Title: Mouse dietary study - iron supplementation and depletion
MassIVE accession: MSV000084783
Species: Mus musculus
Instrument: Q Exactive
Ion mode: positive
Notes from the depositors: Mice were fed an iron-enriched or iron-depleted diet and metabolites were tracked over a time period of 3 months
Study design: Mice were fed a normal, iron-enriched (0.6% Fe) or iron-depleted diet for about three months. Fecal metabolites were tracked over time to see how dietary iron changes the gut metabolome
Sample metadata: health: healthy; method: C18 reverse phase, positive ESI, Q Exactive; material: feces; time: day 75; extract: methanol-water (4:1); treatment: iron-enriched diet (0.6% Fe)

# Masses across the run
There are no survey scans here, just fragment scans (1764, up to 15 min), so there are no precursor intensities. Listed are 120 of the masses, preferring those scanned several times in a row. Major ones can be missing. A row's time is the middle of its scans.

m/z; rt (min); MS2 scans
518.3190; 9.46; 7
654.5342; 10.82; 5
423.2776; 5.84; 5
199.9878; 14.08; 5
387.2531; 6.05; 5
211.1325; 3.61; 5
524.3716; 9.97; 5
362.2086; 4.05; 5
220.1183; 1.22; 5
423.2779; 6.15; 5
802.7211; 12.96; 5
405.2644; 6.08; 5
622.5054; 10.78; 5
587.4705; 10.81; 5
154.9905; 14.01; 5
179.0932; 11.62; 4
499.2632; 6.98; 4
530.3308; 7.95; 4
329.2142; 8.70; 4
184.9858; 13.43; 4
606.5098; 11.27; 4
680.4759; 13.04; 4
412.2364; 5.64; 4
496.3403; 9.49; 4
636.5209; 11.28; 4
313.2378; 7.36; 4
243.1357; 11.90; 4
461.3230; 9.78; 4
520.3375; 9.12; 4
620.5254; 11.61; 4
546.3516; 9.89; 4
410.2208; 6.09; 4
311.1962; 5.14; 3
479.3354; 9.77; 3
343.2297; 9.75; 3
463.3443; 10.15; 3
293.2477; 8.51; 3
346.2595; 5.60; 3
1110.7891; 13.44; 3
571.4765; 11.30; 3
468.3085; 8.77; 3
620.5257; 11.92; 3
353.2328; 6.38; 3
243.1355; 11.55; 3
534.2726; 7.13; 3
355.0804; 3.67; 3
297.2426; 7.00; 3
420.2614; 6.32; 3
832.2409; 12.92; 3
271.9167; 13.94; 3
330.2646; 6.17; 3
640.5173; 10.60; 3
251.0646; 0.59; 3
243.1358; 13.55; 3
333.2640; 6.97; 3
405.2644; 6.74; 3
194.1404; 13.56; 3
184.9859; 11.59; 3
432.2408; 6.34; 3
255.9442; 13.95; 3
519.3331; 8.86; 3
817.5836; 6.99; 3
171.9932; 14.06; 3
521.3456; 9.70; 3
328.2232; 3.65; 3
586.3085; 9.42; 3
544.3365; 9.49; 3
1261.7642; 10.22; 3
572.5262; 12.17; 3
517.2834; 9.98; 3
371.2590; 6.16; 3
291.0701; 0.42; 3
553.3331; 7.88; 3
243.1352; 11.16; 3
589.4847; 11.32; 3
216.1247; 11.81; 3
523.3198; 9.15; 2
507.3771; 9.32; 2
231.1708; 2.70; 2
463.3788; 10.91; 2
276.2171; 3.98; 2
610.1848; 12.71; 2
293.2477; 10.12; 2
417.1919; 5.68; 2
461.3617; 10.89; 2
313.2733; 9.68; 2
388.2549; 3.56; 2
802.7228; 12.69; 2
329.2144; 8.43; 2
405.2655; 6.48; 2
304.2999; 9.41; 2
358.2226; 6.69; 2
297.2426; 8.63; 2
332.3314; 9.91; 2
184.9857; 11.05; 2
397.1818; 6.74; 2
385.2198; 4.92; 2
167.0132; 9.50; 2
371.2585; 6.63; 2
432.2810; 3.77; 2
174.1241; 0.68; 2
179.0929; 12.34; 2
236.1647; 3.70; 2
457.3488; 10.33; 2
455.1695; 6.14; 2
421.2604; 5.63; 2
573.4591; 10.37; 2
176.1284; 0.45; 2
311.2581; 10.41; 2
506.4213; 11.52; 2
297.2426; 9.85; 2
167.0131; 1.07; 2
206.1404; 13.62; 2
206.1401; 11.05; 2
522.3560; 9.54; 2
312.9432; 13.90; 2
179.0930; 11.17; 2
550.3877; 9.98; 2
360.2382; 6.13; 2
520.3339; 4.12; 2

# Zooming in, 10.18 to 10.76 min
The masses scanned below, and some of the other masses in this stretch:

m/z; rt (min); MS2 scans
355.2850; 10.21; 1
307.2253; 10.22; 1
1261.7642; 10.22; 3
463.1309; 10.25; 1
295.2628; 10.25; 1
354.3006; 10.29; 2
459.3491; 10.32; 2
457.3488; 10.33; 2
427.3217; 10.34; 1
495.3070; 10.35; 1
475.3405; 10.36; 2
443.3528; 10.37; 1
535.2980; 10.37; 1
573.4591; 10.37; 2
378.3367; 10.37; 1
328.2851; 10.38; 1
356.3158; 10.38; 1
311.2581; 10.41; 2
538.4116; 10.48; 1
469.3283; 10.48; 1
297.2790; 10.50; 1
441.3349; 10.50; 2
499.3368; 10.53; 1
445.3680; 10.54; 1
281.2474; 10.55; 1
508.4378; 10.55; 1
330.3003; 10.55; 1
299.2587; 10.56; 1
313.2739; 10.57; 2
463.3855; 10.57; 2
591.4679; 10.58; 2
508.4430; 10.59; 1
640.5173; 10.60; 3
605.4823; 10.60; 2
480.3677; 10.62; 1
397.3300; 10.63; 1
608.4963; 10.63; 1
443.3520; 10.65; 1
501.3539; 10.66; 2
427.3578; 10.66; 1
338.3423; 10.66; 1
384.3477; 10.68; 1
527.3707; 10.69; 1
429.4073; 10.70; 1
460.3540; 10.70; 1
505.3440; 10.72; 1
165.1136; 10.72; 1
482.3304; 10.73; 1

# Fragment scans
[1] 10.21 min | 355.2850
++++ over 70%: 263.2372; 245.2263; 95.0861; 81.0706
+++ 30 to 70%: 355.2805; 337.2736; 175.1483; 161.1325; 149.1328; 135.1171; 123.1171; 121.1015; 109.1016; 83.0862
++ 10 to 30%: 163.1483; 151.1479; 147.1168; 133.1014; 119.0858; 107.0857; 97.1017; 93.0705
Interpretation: Likely formula C21H38O4 ([M+H]+, ion C21H39O4+).
Assigned peaks:
- 81.0706 C6H9+
- 83.0862 C6H11+
- 93.0705 C7H9+
- 95.0861 C7H11+
- 97.1017 C7H13+
- 107.0857 C8H11+
- 109.1016 C8H13+
- 119.0858 C9H11+
- 121.1015 C9H13+
- 123.1171 C9H15+
- 133.1014 C10H13+
- 135.1171 C10H15+
- 147.1168 C11H15+
- 149.1328 C11H17+
- 151.1479 C11H19+
- 161.1325 C12H17+
- 163.1483 C12H19+
- 175.1483 C13H19+
- 245.2263 C18H29+
- 263.2372 C18H31O+ (loss of C3H8O3)
- 337.2736 C21H37O3+ (loss of H2O)

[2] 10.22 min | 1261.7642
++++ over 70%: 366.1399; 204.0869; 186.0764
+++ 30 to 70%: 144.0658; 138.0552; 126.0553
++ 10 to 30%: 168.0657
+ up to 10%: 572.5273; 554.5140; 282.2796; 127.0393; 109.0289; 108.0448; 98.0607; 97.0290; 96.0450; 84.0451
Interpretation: Best ion formula, uncertain: C60H113N2O25+. This ion alone may not settle the call.
Assigned peaks:
- 84.0451 C4H6NO+
- 96.0450 C5H6NO+
- 97.0290 C5H5O2+
- 98.0607 C5H8NO+
- 109.0289 C6H5O2+
- 126.0553 C6H8NO2+
- 127.0393 C6H7O3+
- 138.0552 C7H8NO2+
- 144.0658 C6H10NO3+
- 168.0657 C8H10NO3+
- 186.0764 C8H12NO4+
- 204.0869 C8H14NO5+
- 282.2796 C18H36NO+
- 366.1399 C14H24NO10+

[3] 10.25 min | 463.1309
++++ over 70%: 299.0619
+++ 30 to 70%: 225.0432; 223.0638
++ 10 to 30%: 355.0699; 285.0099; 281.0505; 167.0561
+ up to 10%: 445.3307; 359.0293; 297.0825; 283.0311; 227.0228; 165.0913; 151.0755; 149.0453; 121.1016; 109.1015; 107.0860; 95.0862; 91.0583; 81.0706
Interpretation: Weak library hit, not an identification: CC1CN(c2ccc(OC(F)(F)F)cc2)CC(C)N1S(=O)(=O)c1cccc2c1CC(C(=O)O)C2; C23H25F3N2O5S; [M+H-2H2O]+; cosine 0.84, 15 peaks.

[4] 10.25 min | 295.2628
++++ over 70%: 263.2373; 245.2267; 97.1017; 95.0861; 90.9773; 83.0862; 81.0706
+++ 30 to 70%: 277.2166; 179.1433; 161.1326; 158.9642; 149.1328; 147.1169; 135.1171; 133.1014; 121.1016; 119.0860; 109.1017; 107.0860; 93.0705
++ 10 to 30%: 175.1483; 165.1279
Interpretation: Likely formula C19H34O2 ([M+H]+, ion C19H35O2+). Likely class: Fatty Acyls.
Assigned peaks:
- 81.0706 C6H9+
- 83.0862 C6H11+
- 93.0705 C7H9+
- 95.0861 C7H11+
- 97.1017 C7H13+
- 107.0860 C8H11+
- 109.1017 C8H13+
- 119.0860 C9H11+
- 121.1016 C9H13+
- 133.1014 C10H13+
- 135.1171 C10H15+
- 147.1169 C11H15+
- 149.1328 C11H17+
- 161.1326 C12H17+
- 165.1279 C11H17O+
- 179.1433 C12H19O+
- 245.2267 C18H29+
- 263.2373 C18H31O+ (loss of CH4O)

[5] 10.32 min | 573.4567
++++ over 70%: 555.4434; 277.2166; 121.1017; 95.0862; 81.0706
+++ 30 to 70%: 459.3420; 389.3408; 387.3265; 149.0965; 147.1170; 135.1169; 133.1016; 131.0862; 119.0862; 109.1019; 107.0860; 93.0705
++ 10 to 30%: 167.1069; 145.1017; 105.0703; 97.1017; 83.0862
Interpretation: Fragments with one fitting formula: 147.1170 C11H15+, 145.1017 C11H13+, 135.1169 C10H15+, 133.1016 C10H13+, 131.0862 C10H11+, 121.1017 C9H13+, 119.0862 C9H11+, 109.1019 C8H13+, 107.0860 C8H11+, 105.0703 C8H9+, 97.1017 C7H13+, 95.0862 C7H11+, 93.0705 C7H9+, 83.0862 C6H11+, 81.0706 C6H9+.

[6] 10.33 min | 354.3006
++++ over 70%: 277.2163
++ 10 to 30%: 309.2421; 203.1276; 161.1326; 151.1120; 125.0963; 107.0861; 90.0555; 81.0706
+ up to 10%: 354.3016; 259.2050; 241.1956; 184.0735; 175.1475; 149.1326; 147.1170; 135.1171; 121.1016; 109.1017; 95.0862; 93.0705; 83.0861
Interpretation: Tentatively the lipid FA 21:3;O (C21H36O3, [M+NH4]+).
Assigned peaks:
- 81.0706 C6H9+
- 83.0861 C6H11+
- 93.0705 C7H9+
- 95.0862 C7H11+
- 107.0861 C8H11+
- 109.1017 C8H13+
- 121.1016 C9H13+
- 125.0963 C8H13O+
- 135.1171 C10H15+
- 147.1170 C11H15+
- 149.1326 C11H17+
- 151.1120 C10H15O+
- 161.1326 C12H17+
- 241.1956 C18H25+
- 277.2163 C18H29O2+
- 354.3016 precursor

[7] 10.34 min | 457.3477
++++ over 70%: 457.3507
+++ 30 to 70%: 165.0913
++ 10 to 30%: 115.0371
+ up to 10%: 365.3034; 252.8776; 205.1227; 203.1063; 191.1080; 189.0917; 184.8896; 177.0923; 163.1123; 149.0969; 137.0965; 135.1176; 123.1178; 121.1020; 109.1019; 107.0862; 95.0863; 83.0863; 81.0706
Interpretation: Fragments with one fitting formula: 163.1123 C11H15O+, 149.0969 C10H13O+, 123.1178 C9H15+, 121.1020 C9H13+, 109.1019 C8H13+, 107.0862 C8H11+, 95.0863 C7H11+, 81.0706 C6H9+.

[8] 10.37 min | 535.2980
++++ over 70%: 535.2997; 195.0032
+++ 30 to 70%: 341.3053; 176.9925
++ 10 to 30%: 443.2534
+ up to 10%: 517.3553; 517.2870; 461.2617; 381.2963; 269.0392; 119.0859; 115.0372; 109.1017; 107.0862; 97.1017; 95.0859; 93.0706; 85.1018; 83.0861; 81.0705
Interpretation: Likely the lipid LPG 18:0 (C24H49O9P, [M+Na]+).
Assigned peaks:
- 81.0705 C6H9+
- 83.0861 C6H11+
- 85.1018 C6H13+
- 95.0859 C7H11+
- 97.1017 C7H13+
- 107.0862 C8H11+
- 109.1017 C8H13+
- 115.0372 C3H8NaO3+
- 176.9925 C3H7NaO5P+
- 195.0032 C3H9NaO6P+
- 341.3053 C21H41O3+
- 443.2534 C21H41NaO6P+ (loss of C3H8O3)
- 535.2997 precursor

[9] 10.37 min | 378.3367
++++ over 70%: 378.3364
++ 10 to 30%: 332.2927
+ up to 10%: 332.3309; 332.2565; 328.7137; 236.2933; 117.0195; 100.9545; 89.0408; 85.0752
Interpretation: Best ion formula, uncertain: C24H44NO2+.

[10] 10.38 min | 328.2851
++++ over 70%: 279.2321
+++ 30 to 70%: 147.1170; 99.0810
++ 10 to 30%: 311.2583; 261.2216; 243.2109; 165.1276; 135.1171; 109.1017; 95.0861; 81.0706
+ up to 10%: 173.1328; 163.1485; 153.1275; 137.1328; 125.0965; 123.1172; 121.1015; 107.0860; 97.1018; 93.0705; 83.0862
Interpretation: Likely formula C19H34O3 ([M+NH4]+, ion C19H38NO3+).
Assigned peaks:
- 81.0706 C6H9+
- 83.0862 C6H11+
- 93.0705 C7H9+
- 95.0861 C7H11+
- 97.1018 C7H13+
- 99.0810 C6H11O+
- 107.0860 C8H11+
- 109.1017 C8H13+
- 121.1015 C9H13+
- 123.1172 C9H15+
- 125.0965 C8H13O+
- 135.1171 C10H15+
- 137.1328 C10H17+
- 147.1170 C11H15+
- 153.1275 C10H17O+
- 163.1485 C12H19+
- 165.1276 C11H17O+
- 173.1328 C13H17+
- 243.2109 C18H27+
- 261.2216 C18H29O+
- 279.2321 C18H31O2+
- 311.2583 C19H35O3+ (loss of NH3)

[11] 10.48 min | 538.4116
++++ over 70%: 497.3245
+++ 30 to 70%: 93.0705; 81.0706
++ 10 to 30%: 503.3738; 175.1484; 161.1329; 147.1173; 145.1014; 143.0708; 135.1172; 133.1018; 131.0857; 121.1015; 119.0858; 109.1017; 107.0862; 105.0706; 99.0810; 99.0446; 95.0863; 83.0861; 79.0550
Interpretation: Fragments with one fitting formula: 161.1329 C12H17+, 147.1173 C11H15+, 145.1014 C11H13+, 143.0708 C7H11O3+, 135.1172 C10H15+, 133.1018 C10H13+, 131.0857 C10H11+, 121.1015 C9H13+, 119.0858 C9H11+, 109.1017 C8H13+, 107.0862 C8H11+, 105.0706 C8H9+, 99.0810 C6H11O+, 99.0446 C5H7O2+, 95.0863 C7H11+, 93.0705 C7H9+, 83.0861 C6H11+, 81.0706 C6H9+, 79.0550 C6H7+.

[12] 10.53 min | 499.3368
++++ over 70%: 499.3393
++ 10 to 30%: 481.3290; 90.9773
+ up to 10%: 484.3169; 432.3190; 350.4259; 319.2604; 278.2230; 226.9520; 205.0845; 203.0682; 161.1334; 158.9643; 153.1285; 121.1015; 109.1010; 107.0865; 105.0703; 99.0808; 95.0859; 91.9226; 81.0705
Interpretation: Likely formula C29H48O5 ([M+Na]+, ion C29H48NaO5+).

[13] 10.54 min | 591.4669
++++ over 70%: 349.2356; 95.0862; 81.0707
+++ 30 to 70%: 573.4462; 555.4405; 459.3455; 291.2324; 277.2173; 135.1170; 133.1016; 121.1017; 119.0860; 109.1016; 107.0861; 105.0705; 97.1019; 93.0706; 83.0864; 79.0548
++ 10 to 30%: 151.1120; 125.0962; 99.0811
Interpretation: Fragments with one fitting formula: 135.1170 C10H15+, 133.1016 C10H13+, 121.1017 C9H13+, 119.0860 C9H11+, 109.1016 C8H13+, 107.0861 C8H11+, 105.0705 C8H9+, 99.0811 C6H11O+, 97.1019 C7H13+, 95.0862 C7H11+, 93.0706 C7H9+, 83.0864 C6H11+, 81.0707 C6H9+, 79.0548 C6H7+.

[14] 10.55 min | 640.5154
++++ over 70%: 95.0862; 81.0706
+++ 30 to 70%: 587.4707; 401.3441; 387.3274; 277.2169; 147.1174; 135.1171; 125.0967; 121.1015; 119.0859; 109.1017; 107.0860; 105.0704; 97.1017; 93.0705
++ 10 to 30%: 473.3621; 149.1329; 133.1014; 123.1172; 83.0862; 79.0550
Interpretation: Candidate ion formulas, none certain: C37H70NO7+, score 0.73. Assuming C37H70NO7+: assigned ions: 587.4707 C37H63O5+, 277.2169 C18H29O2+, 149.1329 C11H17+, 147.1174 C11H15+, 135.1171 C10H15+, 133.1014 C10H13+, 125.0967 C8H13O+, 123.1172 C9H15+, 121.1015 C9H13+, 119.0859 C9H11+, 109.1017 C8H13+, 107.0860 C8H11+, 105.0704 C8H9+, 97.1017 C7H13+, 95.0862 C7H11+, 93.0705 C7H9+, 83.0862 C6H11+, 81.0706 C6H9+, 79.0550 C6H7+.

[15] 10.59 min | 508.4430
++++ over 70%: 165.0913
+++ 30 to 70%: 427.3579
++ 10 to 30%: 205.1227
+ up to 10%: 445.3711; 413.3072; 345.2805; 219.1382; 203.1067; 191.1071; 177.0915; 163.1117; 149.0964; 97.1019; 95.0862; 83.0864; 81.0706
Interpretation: Fragments with one fitting formula: 83.0864 C6H11+, 81.0706 C6H9+.

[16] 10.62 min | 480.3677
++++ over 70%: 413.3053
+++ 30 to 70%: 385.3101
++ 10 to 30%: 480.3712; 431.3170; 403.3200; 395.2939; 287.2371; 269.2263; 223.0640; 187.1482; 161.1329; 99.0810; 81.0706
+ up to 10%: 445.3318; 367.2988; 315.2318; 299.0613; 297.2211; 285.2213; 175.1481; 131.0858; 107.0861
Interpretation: Best ion formula, uncertain: C28H50NO5+.
Assigned peaks:
- 81.0706 C6H9+
- 99.0810 C6H11O+
- 107.0861 C8H11+
- 131.0858 C10H11+
- 161.1329 C12H17+
- 175.1481 C13H19+
- 187.1482 C14H19+
- 287.2371 C20H31O+
- 385.3101 C26H41O2+
- 413.3053 C27H41O3+
- 431.3170 C27H43O4+
- 445.3318 C28H45O4+ (loss of H2O + NH3)
- 480.3712 precursor

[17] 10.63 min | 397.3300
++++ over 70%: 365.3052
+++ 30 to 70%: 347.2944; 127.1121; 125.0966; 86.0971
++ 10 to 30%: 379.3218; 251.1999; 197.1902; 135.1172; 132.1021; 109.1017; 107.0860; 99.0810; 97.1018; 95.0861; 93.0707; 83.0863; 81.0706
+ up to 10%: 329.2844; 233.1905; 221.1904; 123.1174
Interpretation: Precursor loses H2O to 379.3218, CH4O to 365.3052. Fragments with one fitting formula: 135.1172 C10H15+, 127.1121 C8H15O+, 125.0966 C8H13O+, 123.1174 C9H15+, 109.1017 C8H13+, 107.0860 C8H11+, 99.0810 C6H11O+, 97.1018 C7H13+, 95.0861 C7H11+, 93.0707 C7H9+, 86.0971 C5H12N+, 83.0863 C6H11+, 81.0706 C6H9+. Possible markers: 86.0971 (leucine or isoleucine immonium).

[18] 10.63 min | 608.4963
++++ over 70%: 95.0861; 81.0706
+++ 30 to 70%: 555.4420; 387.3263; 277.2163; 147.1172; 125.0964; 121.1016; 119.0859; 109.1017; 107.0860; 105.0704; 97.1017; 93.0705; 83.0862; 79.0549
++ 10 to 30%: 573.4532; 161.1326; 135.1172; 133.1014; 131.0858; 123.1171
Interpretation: Fragments with one fitting formula: 161.1326 C12H17+, 147.1172 C11H15+, 135.1172 C10H15+, 133.1014 C10H13+, 131.0858 C10H11+, 125.0964 C8H13O+, 123.1171 C9H15+, 121.1016 C9H13+, 119.0859 C9H11+, 109.1017 C8H13+, 107.0860 C8H11+, 105.0704 C8H9+, 97.1017 C7H13+, 95.0861 C7H11+, 93.0705 C7H9+, 83.0862 C6H11+, 81.0706 C6H9+, 79.0549 C6H7+.

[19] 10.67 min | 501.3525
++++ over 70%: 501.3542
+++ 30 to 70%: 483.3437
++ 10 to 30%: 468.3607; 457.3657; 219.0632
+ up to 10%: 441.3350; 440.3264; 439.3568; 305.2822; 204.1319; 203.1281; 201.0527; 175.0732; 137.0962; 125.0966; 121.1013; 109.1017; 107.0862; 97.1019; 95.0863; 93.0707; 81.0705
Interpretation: Likely formula C29H50O5 ([M+Na]+, ion C29H50NaO5+).
Assigned peaks:
- 81.0705 C6H9+
- 93.0707 C7H9+
- 95.0863 C7H11+
- 97.1019 C7H13+
- 107.0862 C8H11+
- 109.1017 C8H13+
- 121.1013 C9H13+
- 125.0966 C8H13O+
- 137.0962 C9H13O+
- 175.0732 C9H12NaO2+
- 201.0527 C10H10NaO3+
- 203.1281 C10H19O4+
- 219.0632 C10H12NaO4+
- 305.2822 C19H38NaO+
- 439.3568 C28H48NaO2+ (loss of CH2O3)
- 440.3264 C27H45NaO3+•
- 441.3350 C27H46NaO3+ (loss of C2H4O2)
- 457.3657 C28H50NaO3+ (loss of CO2)
- 501.3542 precursor

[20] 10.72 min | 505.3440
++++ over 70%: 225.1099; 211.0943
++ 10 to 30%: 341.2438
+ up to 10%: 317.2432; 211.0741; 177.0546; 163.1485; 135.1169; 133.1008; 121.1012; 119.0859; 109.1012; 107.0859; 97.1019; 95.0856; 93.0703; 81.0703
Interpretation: Fragments with one fitting formula: 95.0856 C7H11+, 81.0703 C6H9+.

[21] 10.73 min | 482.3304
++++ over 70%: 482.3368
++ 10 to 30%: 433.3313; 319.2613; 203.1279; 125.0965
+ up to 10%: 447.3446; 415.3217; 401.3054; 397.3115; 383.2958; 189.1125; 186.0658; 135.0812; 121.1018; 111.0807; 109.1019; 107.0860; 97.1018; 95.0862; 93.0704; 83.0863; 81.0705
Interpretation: Fragments with one fitting formula: 135.0812 C9H11O+, 125.0965 C8H13O+, 121.1018 C9H13+, 111.0807 C7H11O+, 109.1019 C8H13+, 107.0860 C8H11+, 97.1018 C7H13+, 95.0862 C7H11+, 93.0704 C7H9+, 83.0863 C6H11+, 81.0705 C6H9+.

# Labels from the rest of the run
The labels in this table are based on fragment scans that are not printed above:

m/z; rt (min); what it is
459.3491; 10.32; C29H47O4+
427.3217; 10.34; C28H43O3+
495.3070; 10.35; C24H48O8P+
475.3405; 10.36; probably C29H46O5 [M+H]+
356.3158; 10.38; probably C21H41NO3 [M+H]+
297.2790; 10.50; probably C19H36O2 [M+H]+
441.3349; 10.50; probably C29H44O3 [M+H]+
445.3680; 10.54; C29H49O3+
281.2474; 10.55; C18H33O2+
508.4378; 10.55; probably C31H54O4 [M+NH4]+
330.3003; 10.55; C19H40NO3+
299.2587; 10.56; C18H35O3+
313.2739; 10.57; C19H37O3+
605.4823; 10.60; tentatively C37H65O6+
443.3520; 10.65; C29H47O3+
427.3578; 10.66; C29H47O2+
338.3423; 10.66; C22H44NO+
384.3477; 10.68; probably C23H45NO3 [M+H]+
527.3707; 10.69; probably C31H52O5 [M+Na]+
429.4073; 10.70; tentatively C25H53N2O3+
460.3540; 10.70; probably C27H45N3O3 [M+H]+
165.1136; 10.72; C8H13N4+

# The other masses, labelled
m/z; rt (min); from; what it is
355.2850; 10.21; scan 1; probably C21H38O4 [M+H]+
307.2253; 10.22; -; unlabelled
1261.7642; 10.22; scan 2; tentatively C60H113N2O25+
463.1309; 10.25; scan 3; unlabelled
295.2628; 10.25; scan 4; probably C19H34O2 [M+H]+
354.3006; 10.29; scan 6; tentatively FA 21:3;O, C21H36O3 [M+NH4]+
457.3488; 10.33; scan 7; unlabelled
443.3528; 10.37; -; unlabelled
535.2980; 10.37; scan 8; likely LPG 18:0, C24H49O9P [M+Na]+
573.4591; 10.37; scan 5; unlabelled
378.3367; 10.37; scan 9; tentatively C24H44NO2+
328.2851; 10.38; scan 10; probably C19H34O3 [M+NH4]+
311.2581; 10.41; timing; probably [M+H]+ of the molecule that gives 328.2851 (C19H34O3)
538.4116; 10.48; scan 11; unlabelled
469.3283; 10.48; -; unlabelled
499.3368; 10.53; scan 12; probably C29H48O5 [M+Na]+
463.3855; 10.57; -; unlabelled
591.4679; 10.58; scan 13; unlabelled
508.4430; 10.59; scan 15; unlabelled
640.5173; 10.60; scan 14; unlabelled
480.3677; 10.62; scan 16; tentatively C28H50NO5+
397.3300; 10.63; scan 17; unlabelled
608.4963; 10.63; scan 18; unlabelled
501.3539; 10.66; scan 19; probably C29H50O5 [M+Na]+
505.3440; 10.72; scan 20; unlabelled
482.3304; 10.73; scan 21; unlabelled

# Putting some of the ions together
- At 10.38 min, 2 masses probably come from one molecule, C19H34O3: 328.2851 [M+NH4]+ and 311.2581 [M+H]+.